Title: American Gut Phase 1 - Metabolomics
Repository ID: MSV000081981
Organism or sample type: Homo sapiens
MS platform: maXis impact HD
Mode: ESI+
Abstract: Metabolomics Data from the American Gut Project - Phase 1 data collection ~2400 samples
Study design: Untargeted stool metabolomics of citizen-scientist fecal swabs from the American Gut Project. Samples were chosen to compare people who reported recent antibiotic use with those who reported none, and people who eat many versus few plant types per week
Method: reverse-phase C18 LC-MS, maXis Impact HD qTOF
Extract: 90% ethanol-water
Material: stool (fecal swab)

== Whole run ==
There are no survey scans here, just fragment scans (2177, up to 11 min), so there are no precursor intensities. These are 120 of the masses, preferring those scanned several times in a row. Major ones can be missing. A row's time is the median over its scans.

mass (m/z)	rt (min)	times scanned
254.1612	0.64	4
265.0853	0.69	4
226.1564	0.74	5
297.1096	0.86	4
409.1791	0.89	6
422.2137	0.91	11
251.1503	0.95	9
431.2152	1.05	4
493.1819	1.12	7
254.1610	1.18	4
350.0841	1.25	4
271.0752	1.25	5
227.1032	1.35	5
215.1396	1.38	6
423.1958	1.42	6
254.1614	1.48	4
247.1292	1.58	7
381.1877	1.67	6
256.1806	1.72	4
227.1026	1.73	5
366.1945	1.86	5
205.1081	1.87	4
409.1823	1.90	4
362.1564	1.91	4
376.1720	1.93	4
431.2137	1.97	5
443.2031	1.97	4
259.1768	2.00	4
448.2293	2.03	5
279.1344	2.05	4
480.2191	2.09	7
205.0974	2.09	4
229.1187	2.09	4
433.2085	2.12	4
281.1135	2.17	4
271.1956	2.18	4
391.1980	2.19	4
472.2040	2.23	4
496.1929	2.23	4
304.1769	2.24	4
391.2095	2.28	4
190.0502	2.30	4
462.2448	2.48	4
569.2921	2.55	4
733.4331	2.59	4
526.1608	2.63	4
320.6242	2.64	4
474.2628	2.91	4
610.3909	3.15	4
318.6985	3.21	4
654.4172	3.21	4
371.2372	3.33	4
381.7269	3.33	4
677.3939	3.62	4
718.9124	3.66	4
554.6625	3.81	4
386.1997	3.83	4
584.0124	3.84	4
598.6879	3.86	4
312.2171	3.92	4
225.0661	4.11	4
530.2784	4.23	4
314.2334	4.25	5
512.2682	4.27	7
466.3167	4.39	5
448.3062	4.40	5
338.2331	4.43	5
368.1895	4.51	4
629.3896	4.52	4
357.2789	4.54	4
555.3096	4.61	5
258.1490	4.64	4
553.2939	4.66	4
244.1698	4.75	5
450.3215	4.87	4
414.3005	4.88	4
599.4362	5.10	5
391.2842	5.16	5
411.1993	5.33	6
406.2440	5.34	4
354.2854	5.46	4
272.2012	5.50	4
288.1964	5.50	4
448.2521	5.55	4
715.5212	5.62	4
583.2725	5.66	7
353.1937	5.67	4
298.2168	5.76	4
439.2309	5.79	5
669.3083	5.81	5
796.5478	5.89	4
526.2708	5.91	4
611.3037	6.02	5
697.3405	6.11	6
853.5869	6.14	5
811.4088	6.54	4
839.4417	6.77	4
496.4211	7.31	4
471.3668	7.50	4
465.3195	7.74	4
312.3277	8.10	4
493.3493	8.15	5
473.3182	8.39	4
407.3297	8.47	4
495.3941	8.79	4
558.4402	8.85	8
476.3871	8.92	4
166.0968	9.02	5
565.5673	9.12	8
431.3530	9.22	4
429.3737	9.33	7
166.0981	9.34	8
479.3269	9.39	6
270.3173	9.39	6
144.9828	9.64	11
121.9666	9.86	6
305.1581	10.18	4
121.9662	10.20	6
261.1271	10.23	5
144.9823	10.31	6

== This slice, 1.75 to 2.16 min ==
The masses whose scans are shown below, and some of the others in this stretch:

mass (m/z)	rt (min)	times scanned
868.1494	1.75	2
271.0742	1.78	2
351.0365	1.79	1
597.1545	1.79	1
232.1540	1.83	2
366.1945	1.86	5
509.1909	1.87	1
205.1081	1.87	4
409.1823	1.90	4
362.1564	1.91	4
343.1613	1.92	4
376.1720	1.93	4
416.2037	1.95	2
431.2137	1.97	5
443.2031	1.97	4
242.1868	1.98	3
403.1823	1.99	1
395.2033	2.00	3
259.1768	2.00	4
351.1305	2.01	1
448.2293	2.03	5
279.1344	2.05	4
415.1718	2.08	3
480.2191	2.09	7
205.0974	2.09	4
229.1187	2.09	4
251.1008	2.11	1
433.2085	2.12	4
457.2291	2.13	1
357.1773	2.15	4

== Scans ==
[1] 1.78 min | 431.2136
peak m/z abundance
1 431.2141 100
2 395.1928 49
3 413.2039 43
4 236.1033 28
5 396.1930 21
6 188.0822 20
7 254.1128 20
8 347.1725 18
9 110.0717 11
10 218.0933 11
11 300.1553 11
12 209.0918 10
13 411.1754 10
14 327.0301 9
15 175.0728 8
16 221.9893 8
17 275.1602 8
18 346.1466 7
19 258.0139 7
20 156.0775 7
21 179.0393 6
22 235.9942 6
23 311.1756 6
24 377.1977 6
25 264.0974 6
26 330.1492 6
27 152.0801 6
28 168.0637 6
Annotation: Mass differences fit H2O to 413.2039, 2 H2O to 395.1928. Small ions: 156.0775 C6H10N3O2+, 110.0717 C5H8N3+. Often a marker: 110.0717 (histidine immonium); isomers are possible. Formula candidates: C18H31N4O8+, score 0.38.

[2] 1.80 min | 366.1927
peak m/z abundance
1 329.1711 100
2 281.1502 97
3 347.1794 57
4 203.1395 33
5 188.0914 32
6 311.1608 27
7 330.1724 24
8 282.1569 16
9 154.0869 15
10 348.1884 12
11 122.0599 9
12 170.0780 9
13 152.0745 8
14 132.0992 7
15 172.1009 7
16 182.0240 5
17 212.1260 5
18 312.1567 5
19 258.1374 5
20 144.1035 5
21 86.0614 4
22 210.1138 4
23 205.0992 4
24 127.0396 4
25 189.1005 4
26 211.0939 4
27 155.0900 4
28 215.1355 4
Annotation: Small ions: 154.0869 C8H12NO2+, 122.0599 C7H8NO+.

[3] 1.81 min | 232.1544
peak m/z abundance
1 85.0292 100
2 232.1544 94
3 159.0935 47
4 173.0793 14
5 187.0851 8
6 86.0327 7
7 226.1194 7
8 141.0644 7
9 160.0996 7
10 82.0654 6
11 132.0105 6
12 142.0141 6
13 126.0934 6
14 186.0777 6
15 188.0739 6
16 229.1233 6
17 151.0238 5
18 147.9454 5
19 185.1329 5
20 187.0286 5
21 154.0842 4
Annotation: Ion formula C11H22NO4+; adduct and structure open. (p = 0.98).
Fragment ions:
232.1544: C11H22NO4+ precursor
85.0292: C4H5O2+
82.0654: C5H8N+

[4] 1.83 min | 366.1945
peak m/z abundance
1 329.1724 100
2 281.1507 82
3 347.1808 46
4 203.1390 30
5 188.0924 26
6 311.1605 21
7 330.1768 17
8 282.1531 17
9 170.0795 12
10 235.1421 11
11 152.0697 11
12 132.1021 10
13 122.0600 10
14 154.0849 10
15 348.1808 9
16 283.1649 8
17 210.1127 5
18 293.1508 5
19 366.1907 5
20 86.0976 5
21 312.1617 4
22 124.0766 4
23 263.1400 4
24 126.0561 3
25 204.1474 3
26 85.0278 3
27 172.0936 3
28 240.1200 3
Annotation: Small ions: 132.1021 C6H14NO2+, 122.0600 C7H8NO+.

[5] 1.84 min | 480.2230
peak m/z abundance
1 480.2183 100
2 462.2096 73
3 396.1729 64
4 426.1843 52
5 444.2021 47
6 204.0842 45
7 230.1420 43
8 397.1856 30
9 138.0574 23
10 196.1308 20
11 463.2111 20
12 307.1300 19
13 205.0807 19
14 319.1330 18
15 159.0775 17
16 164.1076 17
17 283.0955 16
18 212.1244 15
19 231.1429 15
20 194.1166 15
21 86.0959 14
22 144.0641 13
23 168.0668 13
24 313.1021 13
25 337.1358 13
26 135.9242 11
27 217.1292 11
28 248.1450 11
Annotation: Mass differences fit 2 H2O to 444.2021. Small ions: 164.1076 C10H14NO+.

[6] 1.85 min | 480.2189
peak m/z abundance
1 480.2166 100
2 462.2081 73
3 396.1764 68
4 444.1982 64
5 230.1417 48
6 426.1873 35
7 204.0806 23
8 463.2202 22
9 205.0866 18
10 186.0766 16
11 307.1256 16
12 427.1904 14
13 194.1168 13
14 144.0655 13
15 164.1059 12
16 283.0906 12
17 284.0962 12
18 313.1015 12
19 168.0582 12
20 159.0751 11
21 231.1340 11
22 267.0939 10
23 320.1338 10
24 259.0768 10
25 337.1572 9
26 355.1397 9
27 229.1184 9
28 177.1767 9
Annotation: Mass differences fit H2O to 462.2081, 2 H2O to 444.1982, 3 H2O to 426.1873. Small ions: 144.0655 C6H10NO3+.

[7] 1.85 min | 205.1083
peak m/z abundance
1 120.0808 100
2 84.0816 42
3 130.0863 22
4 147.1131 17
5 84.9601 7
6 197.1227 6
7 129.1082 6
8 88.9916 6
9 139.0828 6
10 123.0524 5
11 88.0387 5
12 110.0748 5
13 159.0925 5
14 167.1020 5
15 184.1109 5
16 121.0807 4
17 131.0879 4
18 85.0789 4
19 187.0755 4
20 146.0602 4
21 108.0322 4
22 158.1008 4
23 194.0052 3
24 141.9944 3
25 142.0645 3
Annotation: Small ions: 130.0863 C6H12NO2+, 120.0808 C8H10N+. Often a marker: 120.0808 (phenylalanine immonium); isomers are possible.

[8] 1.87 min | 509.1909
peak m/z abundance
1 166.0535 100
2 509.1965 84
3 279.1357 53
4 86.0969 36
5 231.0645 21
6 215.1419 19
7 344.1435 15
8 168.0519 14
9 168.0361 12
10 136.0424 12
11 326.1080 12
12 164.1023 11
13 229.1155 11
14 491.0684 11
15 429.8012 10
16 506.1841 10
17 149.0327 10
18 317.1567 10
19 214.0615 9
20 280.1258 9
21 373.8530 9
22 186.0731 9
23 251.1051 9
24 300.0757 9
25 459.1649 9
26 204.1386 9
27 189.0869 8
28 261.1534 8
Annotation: Small ions: 86.0969 C5H12N+. Often a marker: 86.0969 (leucine or isoleucine immonium); isomers are possible.

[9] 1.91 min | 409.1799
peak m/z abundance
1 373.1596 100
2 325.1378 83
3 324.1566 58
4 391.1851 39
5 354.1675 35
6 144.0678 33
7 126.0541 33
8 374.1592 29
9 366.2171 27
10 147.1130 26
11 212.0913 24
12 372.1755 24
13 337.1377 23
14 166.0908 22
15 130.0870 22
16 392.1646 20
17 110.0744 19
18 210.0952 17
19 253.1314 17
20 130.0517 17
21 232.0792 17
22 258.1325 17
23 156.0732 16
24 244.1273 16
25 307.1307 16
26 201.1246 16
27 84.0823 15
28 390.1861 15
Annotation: Mass differences fit 2 H2O to 373.1596. Small ions: 147.1130 C6H15N2O2+, 130.0870 C6H12NO2+.

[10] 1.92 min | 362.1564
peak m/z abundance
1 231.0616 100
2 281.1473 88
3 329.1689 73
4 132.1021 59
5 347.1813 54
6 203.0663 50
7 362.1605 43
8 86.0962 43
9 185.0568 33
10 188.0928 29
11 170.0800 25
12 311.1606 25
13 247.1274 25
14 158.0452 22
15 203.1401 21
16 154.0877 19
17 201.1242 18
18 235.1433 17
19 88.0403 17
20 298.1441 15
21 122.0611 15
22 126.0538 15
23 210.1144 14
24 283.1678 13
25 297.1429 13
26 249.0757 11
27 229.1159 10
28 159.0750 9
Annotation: C14H24N3O8+; most likely C14H23N3O8 as [M+H]+. No structure assigned. (p = 0.99).
Fragment ions:
362.1605: C14H24N3O8+ precursor
249.0757: C13H13O5+
231.0616: C8H11N2O6+
203.1401: C9H19N2O3+
203.0663: C7H11N2O5+
201.1242: C9H17N2O3+
188.0928: C8H14NO4+
185.0568: C7H9N2O4+
158.0452: C6H8NO4+
132.1021: C6H14NO2+
122.0611: C7H8NO+
88.0403: C3H6NO2+
86.0962: C5H12N+
Ranked candidates for C14H23N3O8 [M+H]+:
Asp-Asp-Leu, CC(C)CC(NC(=O)C(CC(=O)O)NC(=O)C(N)CC(=O)O)C(=O)O 0.06
Asp-Asp-Ile, CCC(C)C(NC(=O)C(CC(=O)O)NC(=O)C(N)CC(=O)O)C(=O)O 0.06
something else 0.88

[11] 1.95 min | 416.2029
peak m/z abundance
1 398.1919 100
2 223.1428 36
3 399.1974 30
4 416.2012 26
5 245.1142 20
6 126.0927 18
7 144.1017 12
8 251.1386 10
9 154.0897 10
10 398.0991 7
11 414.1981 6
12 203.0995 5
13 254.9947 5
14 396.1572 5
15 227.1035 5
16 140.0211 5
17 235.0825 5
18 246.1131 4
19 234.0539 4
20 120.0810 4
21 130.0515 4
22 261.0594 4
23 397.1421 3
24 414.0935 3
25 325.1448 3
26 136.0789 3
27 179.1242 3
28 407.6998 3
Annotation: Mass differences fit H2O to 398.1919. Small ions: 144.1017 C7H14NO2+.

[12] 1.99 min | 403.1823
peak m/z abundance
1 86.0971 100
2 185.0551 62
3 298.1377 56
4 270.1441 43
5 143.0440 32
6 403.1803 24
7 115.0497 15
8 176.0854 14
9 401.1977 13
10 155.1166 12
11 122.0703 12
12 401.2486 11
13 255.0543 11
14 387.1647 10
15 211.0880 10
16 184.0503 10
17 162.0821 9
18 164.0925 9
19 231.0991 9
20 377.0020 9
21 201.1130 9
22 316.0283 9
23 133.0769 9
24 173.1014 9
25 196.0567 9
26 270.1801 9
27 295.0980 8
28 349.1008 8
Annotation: Tentative composition C16H27N4O8+. (p = 0.57).
Fragment ions:
403.1803: C16H27N4O8+ precursor
387.1647: C16H25N3O8+•
196.0567: C4H10N3O6+
185.0551: C7H9N2O4+
184.0503: C10H6N3O+
164.0925: C6H14NO4+
115.0497: C4H7N2O2+
86.0971: C5H12N+

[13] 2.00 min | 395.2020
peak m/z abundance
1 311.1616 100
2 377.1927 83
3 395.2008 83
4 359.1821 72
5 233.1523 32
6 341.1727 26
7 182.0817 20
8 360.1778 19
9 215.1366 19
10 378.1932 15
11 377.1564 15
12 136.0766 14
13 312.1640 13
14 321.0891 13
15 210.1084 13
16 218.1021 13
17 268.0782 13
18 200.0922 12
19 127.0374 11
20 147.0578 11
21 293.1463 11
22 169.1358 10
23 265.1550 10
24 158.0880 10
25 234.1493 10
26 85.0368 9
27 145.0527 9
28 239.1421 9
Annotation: Mass differences fit H2O to 377.1927, 2 H2O to 359.1821. Formula candidates: C16H31N2O9+, score 0.73. The first would be C16H30N2O9 as [M+H]+. Under C16H31N2O9+: assigned product ions: 377.1927 C16H29N2O8+, 359.1821 C16H27N2O7+, 311.1616 C15H23N2O5+, 265.1550 C14H21N2O3+, 234.1493 C14H20NO2+, 218.1021 C9H16NO5+, 200.0922 C9H14NO4+, 182.0817 C9H12NO3+, 136.0766 C8H10NO+.

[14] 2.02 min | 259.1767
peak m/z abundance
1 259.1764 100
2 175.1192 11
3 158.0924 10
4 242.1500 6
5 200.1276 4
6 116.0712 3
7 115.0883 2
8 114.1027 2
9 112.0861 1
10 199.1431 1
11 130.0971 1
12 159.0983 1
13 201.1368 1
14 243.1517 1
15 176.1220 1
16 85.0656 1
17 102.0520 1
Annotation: C11H23N4O3+; most likely C11H22N4O3 as [M+H]+. No structure assigned. (p = 1.00).
Fragment ions:
259.1764: C11H23N4O3+ precursor
242.1500: C11H20N3O3+ (NH3 lost)
200.1276: C10H18NO3+ (CH5N3 lost)
175.1192: C6H15N4O2+ (C5H8O lost)
158.0924: C6H12N3O2+
130.0971: C5H12N3O+
116.0712: C5H10NO2+
114.1027: C5H12N3+
85.0656: C5H9O+

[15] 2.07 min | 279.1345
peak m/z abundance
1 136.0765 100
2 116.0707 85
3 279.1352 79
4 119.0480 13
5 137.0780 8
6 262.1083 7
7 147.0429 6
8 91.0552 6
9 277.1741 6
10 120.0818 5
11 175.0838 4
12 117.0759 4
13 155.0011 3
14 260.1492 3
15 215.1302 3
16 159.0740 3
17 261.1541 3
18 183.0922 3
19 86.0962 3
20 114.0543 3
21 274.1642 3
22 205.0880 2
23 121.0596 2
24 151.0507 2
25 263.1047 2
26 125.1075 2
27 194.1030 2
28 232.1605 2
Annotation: [M+H]+ of tyrosyl-proline (C14H18N2O4); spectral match. NC(Cc1ccc(O)cc1)C(=O)N1CCCC1C(=O)O.
Fragment ions:
279.1352: C14H19N2O4+ precursor
262.1083: C14H16NO4+ (NH3 lost)
136.0765: C8H10NO+ tyrosine immonium
120.0818: C8H10N+ phenylalanine immonium
116.0707: C5H10NO2+
114.0543: C5H8NO2+
91.0552: C7H7+ benzyl/tropylium
86.0962: C5H12N+

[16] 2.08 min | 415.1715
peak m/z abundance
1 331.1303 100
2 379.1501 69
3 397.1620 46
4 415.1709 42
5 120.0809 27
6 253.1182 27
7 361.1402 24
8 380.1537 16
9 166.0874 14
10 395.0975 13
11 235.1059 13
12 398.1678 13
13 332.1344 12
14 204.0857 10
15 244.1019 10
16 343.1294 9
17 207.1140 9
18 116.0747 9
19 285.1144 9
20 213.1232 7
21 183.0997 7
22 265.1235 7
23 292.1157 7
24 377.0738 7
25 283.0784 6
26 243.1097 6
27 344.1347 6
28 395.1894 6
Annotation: Tentative composition C18H27N2O9+. (p = 0.81).
Fragment ions:
415.1709: C18H27N2O9+ precursor
397.1620: C18H25N2O8+ (H2O lost)
379.1501: C18H23N2O7+ (2 H2O lost)
361.1402: C18H21N2O6+ (3 H2O lost)
344.1347: C15H22NO8+ (C3H5NO lost)
343.1294: C18H19N2O5+
331.1303: C17H19N2O5+
283.0784: C8H15N2O9+
253.1182: C12H17N2O4+
213.1232: C10H17N2O3+
207.1140: C11H15N2O2+
166.0874: C9H12NO2+
120.0809: C8H10N+

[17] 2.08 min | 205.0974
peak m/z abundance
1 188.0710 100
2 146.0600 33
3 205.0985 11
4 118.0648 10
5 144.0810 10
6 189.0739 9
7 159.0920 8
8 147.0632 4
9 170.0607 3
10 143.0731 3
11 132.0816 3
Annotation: Putatively Tryptophan (C11H12N2O2, [M+H]+): NC(Cc1c[nH]c2ccccc12)C(=O)O Could also be O=C(O)CNCc1c[nH]c2ccccc12.
Fragment ions:
205.0985: C11H13N2O2+ precursor
188.0710: C11H10NO2+ (NH3 lost)
170.0607: C11H8NO+ (H2O + NH3 lost)
159.0920: C10H11N2+ (CH2O2 lost)
146.0600: C9H8NO+ (C2H5NO lost)
144.0810: C10H10N+ (CH3NO2 lost)
132.0816: C9H10N+ (C2H3NO2 lost)
118.0648: C8H8N+ (C3H5NO2 lost)

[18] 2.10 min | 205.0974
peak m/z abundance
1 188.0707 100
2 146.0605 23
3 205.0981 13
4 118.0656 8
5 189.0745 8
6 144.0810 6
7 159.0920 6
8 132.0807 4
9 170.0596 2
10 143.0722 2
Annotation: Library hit: Tryptophan; C11H12N2O2; [M+H]+; c1ccc2[nH]cc(CC(N)C(=O)O)c2c1. The isomer O=C(O)CNCc1c[nH]c2ccccc12 fits about as well.
Fragment ions:
205.0981: C11H13N2O2+ precursor
188.0707: C11H10NO2+ (NH3 lost)
170.0596: C11H8NO+ (H2O + NH3 lost)
159.0920: C10H11N2+ (CH2O2 lost)
146.0605: C9H8NO+ (C2H5NO lost)
144.0810: C10H10N+ (CH3NO2 lost)
132.0807: C9H10N+ (C2H3NO2 lost)
118.0656: C8H8N+ (C3H5NO2 lost)

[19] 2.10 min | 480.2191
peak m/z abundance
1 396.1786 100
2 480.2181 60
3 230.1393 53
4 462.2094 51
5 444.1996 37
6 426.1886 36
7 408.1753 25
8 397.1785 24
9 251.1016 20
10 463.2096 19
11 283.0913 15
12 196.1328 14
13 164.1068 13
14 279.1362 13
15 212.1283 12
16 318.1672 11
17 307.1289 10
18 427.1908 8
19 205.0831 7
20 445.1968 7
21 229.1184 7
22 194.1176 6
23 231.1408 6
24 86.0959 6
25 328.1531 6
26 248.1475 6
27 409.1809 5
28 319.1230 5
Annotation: C19H34N3O11+; most likely C19H33N3O11 as [M+H]+. No structure assigned. (p = 0.79).
Fragment ions:
480.2181: C19H34N3O11+ precursor
462.2094: C19H32N3O10+ (H2O lost)
444.1996: C19H30N3O9+ (2 H2O lost)
426.1886: C19H28N3O8+ (3 H2O lost)
408.1753: C16H28N2O10+•
318.1672: C13H24N3O6+
230.1393: C11H20NO4+
229.1184: C10H17N2O4+
212.1283: C11H18NO3+
205.0831: C7H13N2O5+
196.1328: C11H18NO2+
194.1176: C11H16NO2+
164.1068: C10H14NO+
86.0959: C5H12N+
Ranked candidates for C19H33N3O11 [M+H]+:
CC(C)CC(NCC(=O)C(O)C(O)C(O)CO)C(=O)NC(CC(=O)O)C(=O)NC(C)C(=O)O (in silico) 0.12
something else 0.88

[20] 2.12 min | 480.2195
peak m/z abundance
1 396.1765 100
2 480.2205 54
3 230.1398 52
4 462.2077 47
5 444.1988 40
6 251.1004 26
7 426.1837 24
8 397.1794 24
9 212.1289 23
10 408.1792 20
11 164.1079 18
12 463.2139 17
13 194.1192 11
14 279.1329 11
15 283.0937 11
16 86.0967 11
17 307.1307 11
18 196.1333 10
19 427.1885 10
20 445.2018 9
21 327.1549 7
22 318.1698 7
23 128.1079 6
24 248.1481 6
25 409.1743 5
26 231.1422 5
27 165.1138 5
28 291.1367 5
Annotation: C19H34N3O11+; most likely C19H33N3O11 as [M+H]+. No structure assigned. (p = 0.79).
Fragment ions:
480.2205: C19H34N3O11+ precursor
462.2077: C19H32N3O10+ (H2O lost)
444.1988: C19H30N3O9+ (2 H2O lost)
396.1765: C18H26N3O7+
327.1549: C15H23N2O6+
318.1698: C18H24NO4+
230.1398: C11H20NO4+
212.1289: C11H18NO3+
196.1333: C11H18NO2+
164.1079: C10H14NO+
128.1079: C7H14NO+
86.0967: C5H12N+
Ranked candidates for C19H33N3O11 [M+H]+:
CC(C)CC(NCC(=O)C(O)C(O)C(O)CO)C(=O)NC(CC(=O)O)C(=O)NC(C)C(=O)O (in silico) 0.12
something else 0.88

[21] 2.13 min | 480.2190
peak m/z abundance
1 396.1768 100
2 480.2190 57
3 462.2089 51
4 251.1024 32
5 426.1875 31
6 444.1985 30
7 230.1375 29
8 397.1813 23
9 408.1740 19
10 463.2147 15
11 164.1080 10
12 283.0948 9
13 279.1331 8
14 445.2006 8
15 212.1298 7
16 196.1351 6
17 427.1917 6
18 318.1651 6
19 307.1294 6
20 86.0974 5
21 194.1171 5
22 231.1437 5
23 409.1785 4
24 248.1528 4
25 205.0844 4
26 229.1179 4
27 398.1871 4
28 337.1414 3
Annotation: C19H34N3O11+; most likely C19H33N3O11 as [M+H]+. No structure assigned. (p = 0.79).
Fragment ions:
480.2190: C19H34N3O11+ precursor
462.2089: C19H32N3O10+ (H2O lost)
444.1985: C19H30N3O9+ (2 H2O lost)
426.1875: C19H28N3O8+ (3 H2O lost)
408.1740: C16H28N2O10+•
396.1768: C18H26N3O7+
251.1024: C12H15N2O4+
194.1171: C11H16NO2+
164.1080: C10H14NO+
86.0974: C5H12N+
Ranked candidates for C19H33N3O11 [M+H]+:
CC(C)CC(NCC(=O)C(O)C(O)C(O)CO)C(=O)NC(CC(=O)O)C(=O)NC(C)C(=O)O (in silico) 0.12
something else 0.88

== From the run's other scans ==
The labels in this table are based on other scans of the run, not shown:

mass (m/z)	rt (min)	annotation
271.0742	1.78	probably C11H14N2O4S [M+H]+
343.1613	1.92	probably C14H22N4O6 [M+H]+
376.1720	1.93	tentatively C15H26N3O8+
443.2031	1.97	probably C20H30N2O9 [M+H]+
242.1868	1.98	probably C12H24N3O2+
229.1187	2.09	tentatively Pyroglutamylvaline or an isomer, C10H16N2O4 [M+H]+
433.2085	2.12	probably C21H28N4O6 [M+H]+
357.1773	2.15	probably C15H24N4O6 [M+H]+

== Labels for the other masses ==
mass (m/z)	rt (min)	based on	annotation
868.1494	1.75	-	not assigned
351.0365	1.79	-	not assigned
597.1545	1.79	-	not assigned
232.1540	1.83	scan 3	C11H22NO4+
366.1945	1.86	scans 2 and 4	not assigned
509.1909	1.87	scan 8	not assigned
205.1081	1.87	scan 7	not assigned
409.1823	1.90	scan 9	not assigned
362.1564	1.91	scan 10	probably C14H23N3O8 [M+H]+
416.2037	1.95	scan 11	not assigned
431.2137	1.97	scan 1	not assigned
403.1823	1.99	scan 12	tentatively C16H27N4O8+
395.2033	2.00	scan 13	not assigned
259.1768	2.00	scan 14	probably C11H22N4O3 [M+H]+
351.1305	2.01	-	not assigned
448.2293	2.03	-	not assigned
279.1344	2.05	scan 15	putatively tyrosyl-proline, C14H18N2O4 [M+H]+
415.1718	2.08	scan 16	tentatively C18H27N2O9+
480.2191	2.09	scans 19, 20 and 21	probably C19H33N3O11 [M+H]+
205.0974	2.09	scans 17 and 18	putatively Tryptophan or an isomer, C11H12N2O2 [M+H]+
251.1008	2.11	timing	probably [M+Na]+ of the molecule that gives 229.1187 (tentatively Pyroglutamylvaline or an isomer)
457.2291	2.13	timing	probably [2M+H]+ of the molecule that gives 229.1187 (tentatively Pyroglutamylvaline or an isomer)

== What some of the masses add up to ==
- At 2.09 min, 3 masses probably come from one molecule, tentatively Pyroglutamylvaline or an isomer (C10H16N2O4): 229.1187 [M+H]+, 251.1008 [M+Na]+ and 457.2291 [2M+H]+.